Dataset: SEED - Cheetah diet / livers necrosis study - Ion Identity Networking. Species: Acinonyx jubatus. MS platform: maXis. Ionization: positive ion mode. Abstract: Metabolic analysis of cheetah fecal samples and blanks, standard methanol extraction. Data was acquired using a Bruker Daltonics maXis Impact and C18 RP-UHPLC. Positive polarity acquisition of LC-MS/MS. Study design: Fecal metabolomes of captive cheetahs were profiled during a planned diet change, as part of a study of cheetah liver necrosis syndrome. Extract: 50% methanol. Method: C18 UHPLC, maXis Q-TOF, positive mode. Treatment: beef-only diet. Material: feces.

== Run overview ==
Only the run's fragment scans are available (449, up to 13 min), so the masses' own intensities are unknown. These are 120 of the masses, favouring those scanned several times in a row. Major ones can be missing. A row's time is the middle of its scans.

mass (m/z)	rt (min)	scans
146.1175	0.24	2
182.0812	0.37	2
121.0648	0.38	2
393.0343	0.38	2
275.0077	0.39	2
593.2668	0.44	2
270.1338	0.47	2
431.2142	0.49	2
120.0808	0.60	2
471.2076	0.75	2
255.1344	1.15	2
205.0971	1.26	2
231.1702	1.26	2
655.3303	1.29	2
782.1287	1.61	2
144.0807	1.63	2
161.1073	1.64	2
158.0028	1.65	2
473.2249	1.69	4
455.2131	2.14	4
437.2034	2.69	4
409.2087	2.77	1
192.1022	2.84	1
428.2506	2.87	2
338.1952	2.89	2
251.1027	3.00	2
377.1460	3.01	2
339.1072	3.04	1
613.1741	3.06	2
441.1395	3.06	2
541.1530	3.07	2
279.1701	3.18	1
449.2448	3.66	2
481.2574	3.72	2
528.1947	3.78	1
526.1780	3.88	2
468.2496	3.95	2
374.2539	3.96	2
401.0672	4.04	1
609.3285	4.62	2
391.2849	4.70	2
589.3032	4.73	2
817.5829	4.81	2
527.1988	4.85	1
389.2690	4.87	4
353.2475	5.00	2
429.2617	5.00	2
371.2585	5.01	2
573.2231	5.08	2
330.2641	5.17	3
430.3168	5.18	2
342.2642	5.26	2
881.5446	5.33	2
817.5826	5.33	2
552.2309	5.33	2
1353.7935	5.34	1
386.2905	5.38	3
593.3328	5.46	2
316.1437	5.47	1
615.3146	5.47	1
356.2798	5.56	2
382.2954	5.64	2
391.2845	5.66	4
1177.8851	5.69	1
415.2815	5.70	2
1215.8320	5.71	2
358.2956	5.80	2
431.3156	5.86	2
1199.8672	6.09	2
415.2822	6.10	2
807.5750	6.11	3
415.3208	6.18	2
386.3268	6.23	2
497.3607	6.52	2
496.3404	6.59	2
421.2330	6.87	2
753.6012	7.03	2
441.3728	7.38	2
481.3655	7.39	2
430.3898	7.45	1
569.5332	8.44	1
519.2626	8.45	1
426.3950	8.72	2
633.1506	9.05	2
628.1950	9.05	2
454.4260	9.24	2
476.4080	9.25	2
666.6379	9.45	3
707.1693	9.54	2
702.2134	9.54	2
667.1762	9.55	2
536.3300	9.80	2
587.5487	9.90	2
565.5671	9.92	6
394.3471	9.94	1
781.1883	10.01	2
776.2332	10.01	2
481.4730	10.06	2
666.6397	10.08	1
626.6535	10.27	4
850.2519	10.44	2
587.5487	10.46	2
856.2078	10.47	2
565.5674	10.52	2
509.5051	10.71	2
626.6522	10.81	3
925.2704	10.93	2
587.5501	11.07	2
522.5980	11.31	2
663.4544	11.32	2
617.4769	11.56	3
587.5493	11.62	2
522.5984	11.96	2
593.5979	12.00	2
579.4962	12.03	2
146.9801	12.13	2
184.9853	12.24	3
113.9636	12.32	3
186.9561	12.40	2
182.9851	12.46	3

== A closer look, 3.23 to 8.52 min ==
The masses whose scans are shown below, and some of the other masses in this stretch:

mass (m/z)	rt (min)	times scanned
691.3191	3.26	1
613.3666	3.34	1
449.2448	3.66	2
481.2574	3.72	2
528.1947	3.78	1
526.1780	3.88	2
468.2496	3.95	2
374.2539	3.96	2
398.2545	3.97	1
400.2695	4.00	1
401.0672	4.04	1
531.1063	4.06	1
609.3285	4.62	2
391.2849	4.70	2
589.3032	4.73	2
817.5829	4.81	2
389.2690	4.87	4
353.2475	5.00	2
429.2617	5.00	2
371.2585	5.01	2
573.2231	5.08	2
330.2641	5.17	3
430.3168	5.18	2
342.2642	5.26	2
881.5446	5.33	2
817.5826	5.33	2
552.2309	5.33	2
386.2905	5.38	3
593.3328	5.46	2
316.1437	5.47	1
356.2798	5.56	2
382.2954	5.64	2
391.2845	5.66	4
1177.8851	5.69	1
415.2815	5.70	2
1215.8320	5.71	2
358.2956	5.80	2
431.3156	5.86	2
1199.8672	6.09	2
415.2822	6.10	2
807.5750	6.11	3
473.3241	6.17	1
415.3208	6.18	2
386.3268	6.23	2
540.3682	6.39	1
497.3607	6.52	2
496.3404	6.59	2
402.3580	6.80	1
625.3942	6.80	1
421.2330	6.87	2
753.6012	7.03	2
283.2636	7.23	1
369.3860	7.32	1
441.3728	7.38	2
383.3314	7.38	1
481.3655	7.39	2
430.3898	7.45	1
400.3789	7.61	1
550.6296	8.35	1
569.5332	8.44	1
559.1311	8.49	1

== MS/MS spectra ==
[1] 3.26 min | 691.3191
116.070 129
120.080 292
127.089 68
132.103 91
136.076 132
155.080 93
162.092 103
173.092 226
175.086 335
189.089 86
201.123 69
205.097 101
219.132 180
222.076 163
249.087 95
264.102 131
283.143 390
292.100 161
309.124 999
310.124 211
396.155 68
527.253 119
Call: Best ion formula, uncertain: C33H47N4O12+. This scan alone may not settle the call.
Annotated peaks: m/z 116.070 C5H10NO2+ | m/z 120.080 C8H10N+ | m/z 136.076 C8H10NO+ | m/z 162.092 C10H12NO+ | m/z 173.092 C7H13N2O3+ | m/z 175.086 C10H11N2O+ | m/z 201.123 C9H17N2O3+ | m/z 205.097 C11H13N2O2+ | m/z 222.076 C11H12NO4+ | m/z 249.087 C12H13N2O4+ | m/z 264.102 C17H14NO2+ | m/z 283.143 C17H19N2O2+ | m/z 292.100 C21H12N2+• | m/z 309.124 C18H17N2O3+ | m/z 396.155 C21H22N3O5+ | m/z 527.253 C32H35N2O5+

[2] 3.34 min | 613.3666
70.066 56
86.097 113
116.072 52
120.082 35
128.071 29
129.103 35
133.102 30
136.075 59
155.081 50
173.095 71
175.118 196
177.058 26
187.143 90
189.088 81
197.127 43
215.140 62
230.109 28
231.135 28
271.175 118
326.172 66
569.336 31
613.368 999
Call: Likely formula C27H48N8O8 ([M+H]+, ion C27H49N8O8+). Likely class: Polypeptides.
Annotated peaks: m/z 70.066 C4H8N+ | m/z 86.097 C5H12N+ | m/z 128.071 C6H10NO2+ | m/z 129.103 C6H13N2O+ | m/z 133.102 C10H13+ | m/z 136.075 C8H10NO+ | m/z 155.081 C7H11N2O2+ | m/z 173.095 C10H11N3+• | m/z 175.118 C6H15N4O2+ | m/z 177.058 C13H7N+• | m/z 197.127 C8H15N5O+• | m/z 215.140 C10H19N2O3+ | m/z 271.175 C10H21N7O2+• | m/z 613.368 C27H49N8O8+ (precursor)

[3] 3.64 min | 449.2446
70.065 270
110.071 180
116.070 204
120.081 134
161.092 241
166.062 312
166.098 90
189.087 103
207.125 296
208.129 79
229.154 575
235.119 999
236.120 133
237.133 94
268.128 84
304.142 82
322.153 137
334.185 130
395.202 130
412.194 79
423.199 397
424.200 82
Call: Likely magnesium adduct ion: MgC17H37N4O8+.

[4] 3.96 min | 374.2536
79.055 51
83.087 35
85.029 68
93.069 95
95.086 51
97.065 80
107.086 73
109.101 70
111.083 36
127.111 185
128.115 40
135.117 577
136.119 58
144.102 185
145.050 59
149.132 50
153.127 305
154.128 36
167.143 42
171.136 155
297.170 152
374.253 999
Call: Likely formula C19H35NO6 ([M+H]+, ion C19H36NO6+).
Annotated peaks: m/z 79.055 C6H7+ | m/z 83.087 C6H11+ | m/z 85.029 C4H5O2+ | m/z 93.069 C7H9+ | m/z 95.086 C7H11+ | m/z 97.065 C6H9O+ | m/z 107.086 C8H11+ | m/z 109.101 C8H13+ | m/z 127.111 C8H15O+ | m/z 135.117 C10H15+ | m/z 144.102 C7H14NO2+ | m/z 145.050 C6H9O4+ | m/z 149.132 C11H17+ | m/z 153.127 C10H17O+ | m/z 167.143 C11H19O+ | m/z 297.170 C16H25O5+ | m/z 374.253 C19H36NO6+ (precursor)
Candidates for C19H35NO6 [M+H]+, with the chance of each: CCCCCC(O)C1CCC(CC(=O)OC(CC(=O)[O-])C[N+](C)(C)C)O1 (in silico) (12%) | something else (88%)

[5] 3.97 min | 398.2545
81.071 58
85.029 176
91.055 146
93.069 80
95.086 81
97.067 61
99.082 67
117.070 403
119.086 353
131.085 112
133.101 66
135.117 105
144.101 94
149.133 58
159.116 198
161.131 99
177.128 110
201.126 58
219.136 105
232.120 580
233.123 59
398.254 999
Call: Fragments with one fitting formula: 159.116 C12H15+, 135.117 C10H15+, 133.101 C10H13+, 131.085 C10H11+, 117.070 C9H9+, 95.086 C7H11+, 91.055 C7H7+.

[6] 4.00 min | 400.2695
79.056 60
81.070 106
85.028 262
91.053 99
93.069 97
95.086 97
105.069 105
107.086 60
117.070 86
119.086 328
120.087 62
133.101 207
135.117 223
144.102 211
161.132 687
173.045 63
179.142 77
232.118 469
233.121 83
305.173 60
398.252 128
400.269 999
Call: Tentatively the lipid CAR 14:2;O2 (C21H37NO6, [M+H]+).
Annotated peaks: m/z 81.070 C6H9+ | m/z 85.028 C4H5O2+ | m/z 93.069 C7H9+ | m/z 95.086 C7H11+ | m/z 105.069 C8H9+ | m/z 107.086 C8H11+ | m/z 117.070 C9H9+ | m/z 119.086 C9H11+ | m/z 133.101 C10H13+ | m/z 135.117 C10H15+ | m/z 144.102 C7H14NO2+ | m/z 161.132 C12H17+ | m/z 173.045 C7H9O5+ | m/z 179.142 C12H19O+ | m/z 232.118 C10H18NO5+ | m/z 400.269 C21H38NO6+ (precursor)

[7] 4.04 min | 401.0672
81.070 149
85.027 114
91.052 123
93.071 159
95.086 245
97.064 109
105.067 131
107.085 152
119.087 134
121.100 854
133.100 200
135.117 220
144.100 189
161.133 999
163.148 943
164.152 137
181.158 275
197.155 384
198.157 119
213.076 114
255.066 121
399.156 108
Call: Fragments with one fitting formula: 163.148 C12H19+, 161.133 C12H17+, 135.117 C10H15+, 95.086 C7H11+, 81.070 C6H9+.

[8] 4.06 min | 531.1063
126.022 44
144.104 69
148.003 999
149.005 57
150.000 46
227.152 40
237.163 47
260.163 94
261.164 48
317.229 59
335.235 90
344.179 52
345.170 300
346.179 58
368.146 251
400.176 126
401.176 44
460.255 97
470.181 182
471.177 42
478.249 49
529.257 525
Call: Composition C30H20NaO8+; not identified further. This scan alone may not settle the call. Much of the strong signal is not assigned to this ion.

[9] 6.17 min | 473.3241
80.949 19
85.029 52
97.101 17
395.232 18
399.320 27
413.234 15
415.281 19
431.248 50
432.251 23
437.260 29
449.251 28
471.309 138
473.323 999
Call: Likely formula C27H46O5 ([M+Na]+, ion C27H46NaO5+).

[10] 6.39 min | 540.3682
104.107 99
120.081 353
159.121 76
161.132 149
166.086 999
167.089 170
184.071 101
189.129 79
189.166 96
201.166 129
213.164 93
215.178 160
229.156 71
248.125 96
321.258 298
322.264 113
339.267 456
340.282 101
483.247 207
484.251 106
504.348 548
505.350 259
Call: [M+H]+ of C33H49NO5; best candidate, uncertain: Phe-DCA, CC(CCC(=O)NC(Cc1ccccc1)C(=O)O)C1CCC2C3CCC4CC(O)CCC4(C)C3CC(O)C12C.
Annotated peaks: m/z 104.107 C5H14NO+ | m/z 120.081 C8H10N+ | m/z 161.132 C12H17+ | m/z 166.086 C9H12NO2+ | m/z 213.164 C16H21+ | m/z 321.258 C24H33+ | m/z 504.348 C33H46NO3+ (loss of 2 H2O)
Candidates for C33H49NO5 [M+H]+, with the chance of each: Phe-DCA, CC(CCC(=O)NC(Cc1ccccc1)C(=O)O)C1CCC2C3CCC4CC(O)CCC4(C)C3CC(O)C12C (70%) | Phenylalanine conjugated chenodeoxycholic acid, CC(CCC(=O)NC(Cc1ccccc1)C(=O)O)C1CCC2C3C(O)CC4CC(O)CCC4(C)C3CCC12C (4%) | something else (26%)

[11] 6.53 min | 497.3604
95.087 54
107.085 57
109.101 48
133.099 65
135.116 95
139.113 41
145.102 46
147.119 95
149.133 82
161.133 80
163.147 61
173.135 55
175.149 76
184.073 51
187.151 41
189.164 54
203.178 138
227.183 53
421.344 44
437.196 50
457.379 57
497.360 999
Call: Fragments with one fitting formula: 161.133 C12H17+, 149.133 C11H17+, 145.102 C11H13+, 109.101 C8H13+, 107.085 C8H11+.

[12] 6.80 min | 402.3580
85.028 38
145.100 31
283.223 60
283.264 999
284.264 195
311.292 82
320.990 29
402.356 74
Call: Best ion formula, uncertain: C23H48NO4+.

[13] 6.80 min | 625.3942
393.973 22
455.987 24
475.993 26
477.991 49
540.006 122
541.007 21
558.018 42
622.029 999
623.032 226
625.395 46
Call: Best ion formula, uncertain: C34H57O10+. This spectrum alone may not be enough to confirm it. Much of the strong signal is not assigned to this ion.

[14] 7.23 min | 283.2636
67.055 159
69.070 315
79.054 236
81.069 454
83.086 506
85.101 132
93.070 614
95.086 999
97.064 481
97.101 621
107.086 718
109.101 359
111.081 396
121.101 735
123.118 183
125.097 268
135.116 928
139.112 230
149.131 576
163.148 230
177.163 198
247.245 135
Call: Likely formula C18H34O2 ([M+H]+, ion C18H35O2+).
Annotated peaks: m/z 69.070 C5H9+ | m/z 79.054 C6H7+ | m/z 81.069 C6H9+ | m/z 83.086 C6H11+ | m/z 85.101 C6H13+ | m/z 93.070 C7H9+ | m/z 95.086 C7H11+ | m/z 97.064 C6H9O+ | m/z 97.101 C7H13+ | m/z 107.086 C8H11+ | m/z 109.101 C8H13+ | m/z 111.081 C7H11O+ | m/z 121.101 C9H13+ | m/z 125.097 C8H13O+ | m/z 135.116 C10H15+ | m/z 139.112 C9H15O+

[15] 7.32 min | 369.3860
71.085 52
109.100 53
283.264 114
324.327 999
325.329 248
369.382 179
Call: [M+H]+ of C23H48N2O; probably Stearamidopropyl dimethylamine, CCCCCCCCCCCCCCCCCC(=O)NCCCN(C)C or a near isomer.
Annotated peaks: m/z 71.085 C5H11+ | m/z 324.327 C21H42NO+ (loss of C2H7N) | m/z 369.382 C23H49N2O+ (precursor)

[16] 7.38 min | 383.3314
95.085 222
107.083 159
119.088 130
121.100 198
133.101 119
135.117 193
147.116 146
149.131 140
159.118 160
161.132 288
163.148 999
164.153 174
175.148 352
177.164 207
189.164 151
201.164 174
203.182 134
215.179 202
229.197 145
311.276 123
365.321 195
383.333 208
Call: Likely formula C27H42O ([M+H]+, ion C27H43O+). Likely class: Steroids and steroid derivatives.
Annotated peaks: m/z 95.085 C7H11+ | m/z 133.101 C10H13+ | m/z 135.117 C10H15+ | m/z 159.118 C12H15+ | m/z 161.132 C12H17+ | m/z 163.148 C12H19+ | m/z 175.148 C13H19+ | m/z 177.164 C13H21+ | m/z 189.164 C14H21+ | m/z 201.164 C15H21+ | m/z 215.179 C16H23+ | m/z 365.321 C27H41+ (loss of H2O) | m/z 383.333 C27H43O+ (precursor)

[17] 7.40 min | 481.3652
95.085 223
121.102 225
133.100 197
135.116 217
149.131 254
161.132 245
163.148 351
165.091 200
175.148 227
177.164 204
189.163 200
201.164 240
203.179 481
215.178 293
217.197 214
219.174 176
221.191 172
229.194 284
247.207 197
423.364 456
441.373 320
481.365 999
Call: Likely formula C30H50O3 ([M+Na]+, ion C30H50NaO3+).
Annotated peaks: m/z 95.085 C7H11+ | m/z 121.102 C9H13+ | m/z 135.116 C10H15+ | m/z 163.148 C12H19+ | m/z 165.091 C10H13O2+ | m/z 175.148 C13H19+ | m/z 177.164 C13H21+ | m/z 189.163 C14H21+ | m/z 201.164 C15H21+ | m/z 203.179 C15H23+ | m/z 219.174 C15H23O+ | m/z 221.191 C15H25O+ | m/z 247.207 C17H27O+ | m/z 441.373 C30H49O2+ (loss of HNaO) | m/z 481.365 C30H50NaO3+ (precursor)

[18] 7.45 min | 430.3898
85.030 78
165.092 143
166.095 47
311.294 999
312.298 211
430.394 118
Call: Composition C25H52NO4+; not identified further. This scan alone may not settle the call.
Annotated peaks: m/z 311.294 C20H39O2+

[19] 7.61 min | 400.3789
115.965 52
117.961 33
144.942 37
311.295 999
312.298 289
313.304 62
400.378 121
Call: Best ion formula, uncertain: C24H50NO3+.
Annotated peaks: m/z 311.295 C20H39O2+ (loss of C4H11NO) | m/z 400.378 C24H50NO3+ (precursor)
Candidates for C24H50NO3 [M]+, with the chance of each: 2-hydroxyethyl-dimethyl-(2-octadecanoyloxyethyl)azanium, CCCCCCCCCCCCCCCCCC(=O)OCC[N+](C)(C)CCO (42%) | something else (58%)

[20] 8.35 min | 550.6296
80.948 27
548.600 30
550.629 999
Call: Likely inorganic or metal-containing ion.

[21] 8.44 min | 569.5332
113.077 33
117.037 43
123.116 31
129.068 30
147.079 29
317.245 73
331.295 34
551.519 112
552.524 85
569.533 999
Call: Likely inorganic or metal-containing ion. This scan alone may not settle the call.

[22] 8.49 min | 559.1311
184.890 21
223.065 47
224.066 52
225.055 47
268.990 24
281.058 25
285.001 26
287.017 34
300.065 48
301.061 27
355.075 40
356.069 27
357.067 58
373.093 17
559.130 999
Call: Likely siloxane background ion. This scan alone may not settle the call.

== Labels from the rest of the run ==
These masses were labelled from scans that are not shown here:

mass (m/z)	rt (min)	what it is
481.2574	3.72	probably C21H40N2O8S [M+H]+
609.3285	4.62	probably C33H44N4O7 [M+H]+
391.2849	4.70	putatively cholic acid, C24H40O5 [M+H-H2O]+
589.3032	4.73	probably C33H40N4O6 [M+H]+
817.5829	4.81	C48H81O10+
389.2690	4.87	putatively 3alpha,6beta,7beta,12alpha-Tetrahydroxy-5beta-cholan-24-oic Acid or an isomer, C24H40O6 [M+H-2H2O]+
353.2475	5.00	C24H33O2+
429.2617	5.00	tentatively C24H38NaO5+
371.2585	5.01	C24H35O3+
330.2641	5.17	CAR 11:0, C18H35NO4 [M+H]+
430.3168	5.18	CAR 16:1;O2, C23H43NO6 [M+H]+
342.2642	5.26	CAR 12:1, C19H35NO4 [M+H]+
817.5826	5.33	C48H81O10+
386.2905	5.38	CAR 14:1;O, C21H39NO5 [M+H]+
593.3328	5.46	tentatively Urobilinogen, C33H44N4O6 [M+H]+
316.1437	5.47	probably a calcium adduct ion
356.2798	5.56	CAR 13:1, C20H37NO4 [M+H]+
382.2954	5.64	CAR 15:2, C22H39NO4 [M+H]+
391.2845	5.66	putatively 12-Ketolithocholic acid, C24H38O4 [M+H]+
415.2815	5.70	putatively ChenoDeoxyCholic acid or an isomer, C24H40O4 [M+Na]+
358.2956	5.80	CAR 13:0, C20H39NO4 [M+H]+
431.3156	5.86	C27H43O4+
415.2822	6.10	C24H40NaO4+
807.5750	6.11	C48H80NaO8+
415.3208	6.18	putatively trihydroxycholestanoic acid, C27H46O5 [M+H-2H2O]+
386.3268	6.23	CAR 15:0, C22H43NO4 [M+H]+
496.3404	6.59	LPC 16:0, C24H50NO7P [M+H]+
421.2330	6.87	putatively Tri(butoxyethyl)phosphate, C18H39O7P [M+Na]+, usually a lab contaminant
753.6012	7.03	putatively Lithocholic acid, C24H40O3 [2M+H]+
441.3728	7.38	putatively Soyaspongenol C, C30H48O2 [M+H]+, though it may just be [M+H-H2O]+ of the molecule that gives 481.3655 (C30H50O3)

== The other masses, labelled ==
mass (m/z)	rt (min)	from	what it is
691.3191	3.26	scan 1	tentatively C33H47N4O12+
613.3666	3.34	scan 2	probably C27H48N8O8 [M+H]+
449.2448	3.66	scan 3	probably a magnesium adduct ion
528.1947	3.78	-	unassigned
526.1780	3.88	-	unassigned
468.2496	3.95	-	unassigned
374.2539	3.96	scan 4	probably C19H35NO6 [M+H]+
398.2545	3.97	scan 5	unassigned
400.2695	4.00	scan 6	tentatively CAR 14:2;O2, C21H37NO6 [M+H]+
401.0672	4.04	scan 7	unassigned
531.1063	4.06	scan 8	probably C30H20NaO8+ (the spectrum may be mixed)
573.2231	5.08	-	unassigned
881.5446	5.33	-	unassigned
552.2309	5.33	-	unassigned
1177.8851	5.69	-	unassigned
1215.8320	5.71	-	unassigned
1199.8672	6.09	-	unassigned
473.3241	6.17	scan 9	probably C27H46O5 [M+Na]+
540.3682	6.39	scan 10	tentatively Phe-DCA, C33H49NO5 [M+H]+
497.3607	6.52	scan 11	unassigned
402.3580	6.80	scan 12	tentatively C23H48NO4+
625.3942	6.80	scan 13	tentatively C34H57O10+ (the spectrum may be mixed)
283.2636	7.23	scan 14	probably C18H34O2 [M+H]+
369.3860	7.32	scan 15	likely Stearamidopropyl dimethylamine or an isomer, C23H48N2O [M+H]+, usually a lab contaminant
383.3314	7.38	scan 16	probably C27H42O [M+H]+
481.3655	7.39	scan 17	probably C30H50O3 [M+Na]+
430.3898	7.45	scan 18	probably C25H52NO4+
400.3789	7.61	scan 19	tentatively C24H50NO3+
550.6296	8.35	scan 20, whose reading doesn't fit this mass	unassigned
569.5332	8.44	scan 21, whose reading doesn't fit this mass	unassigned
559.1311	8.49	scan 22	probably a siloxane background ion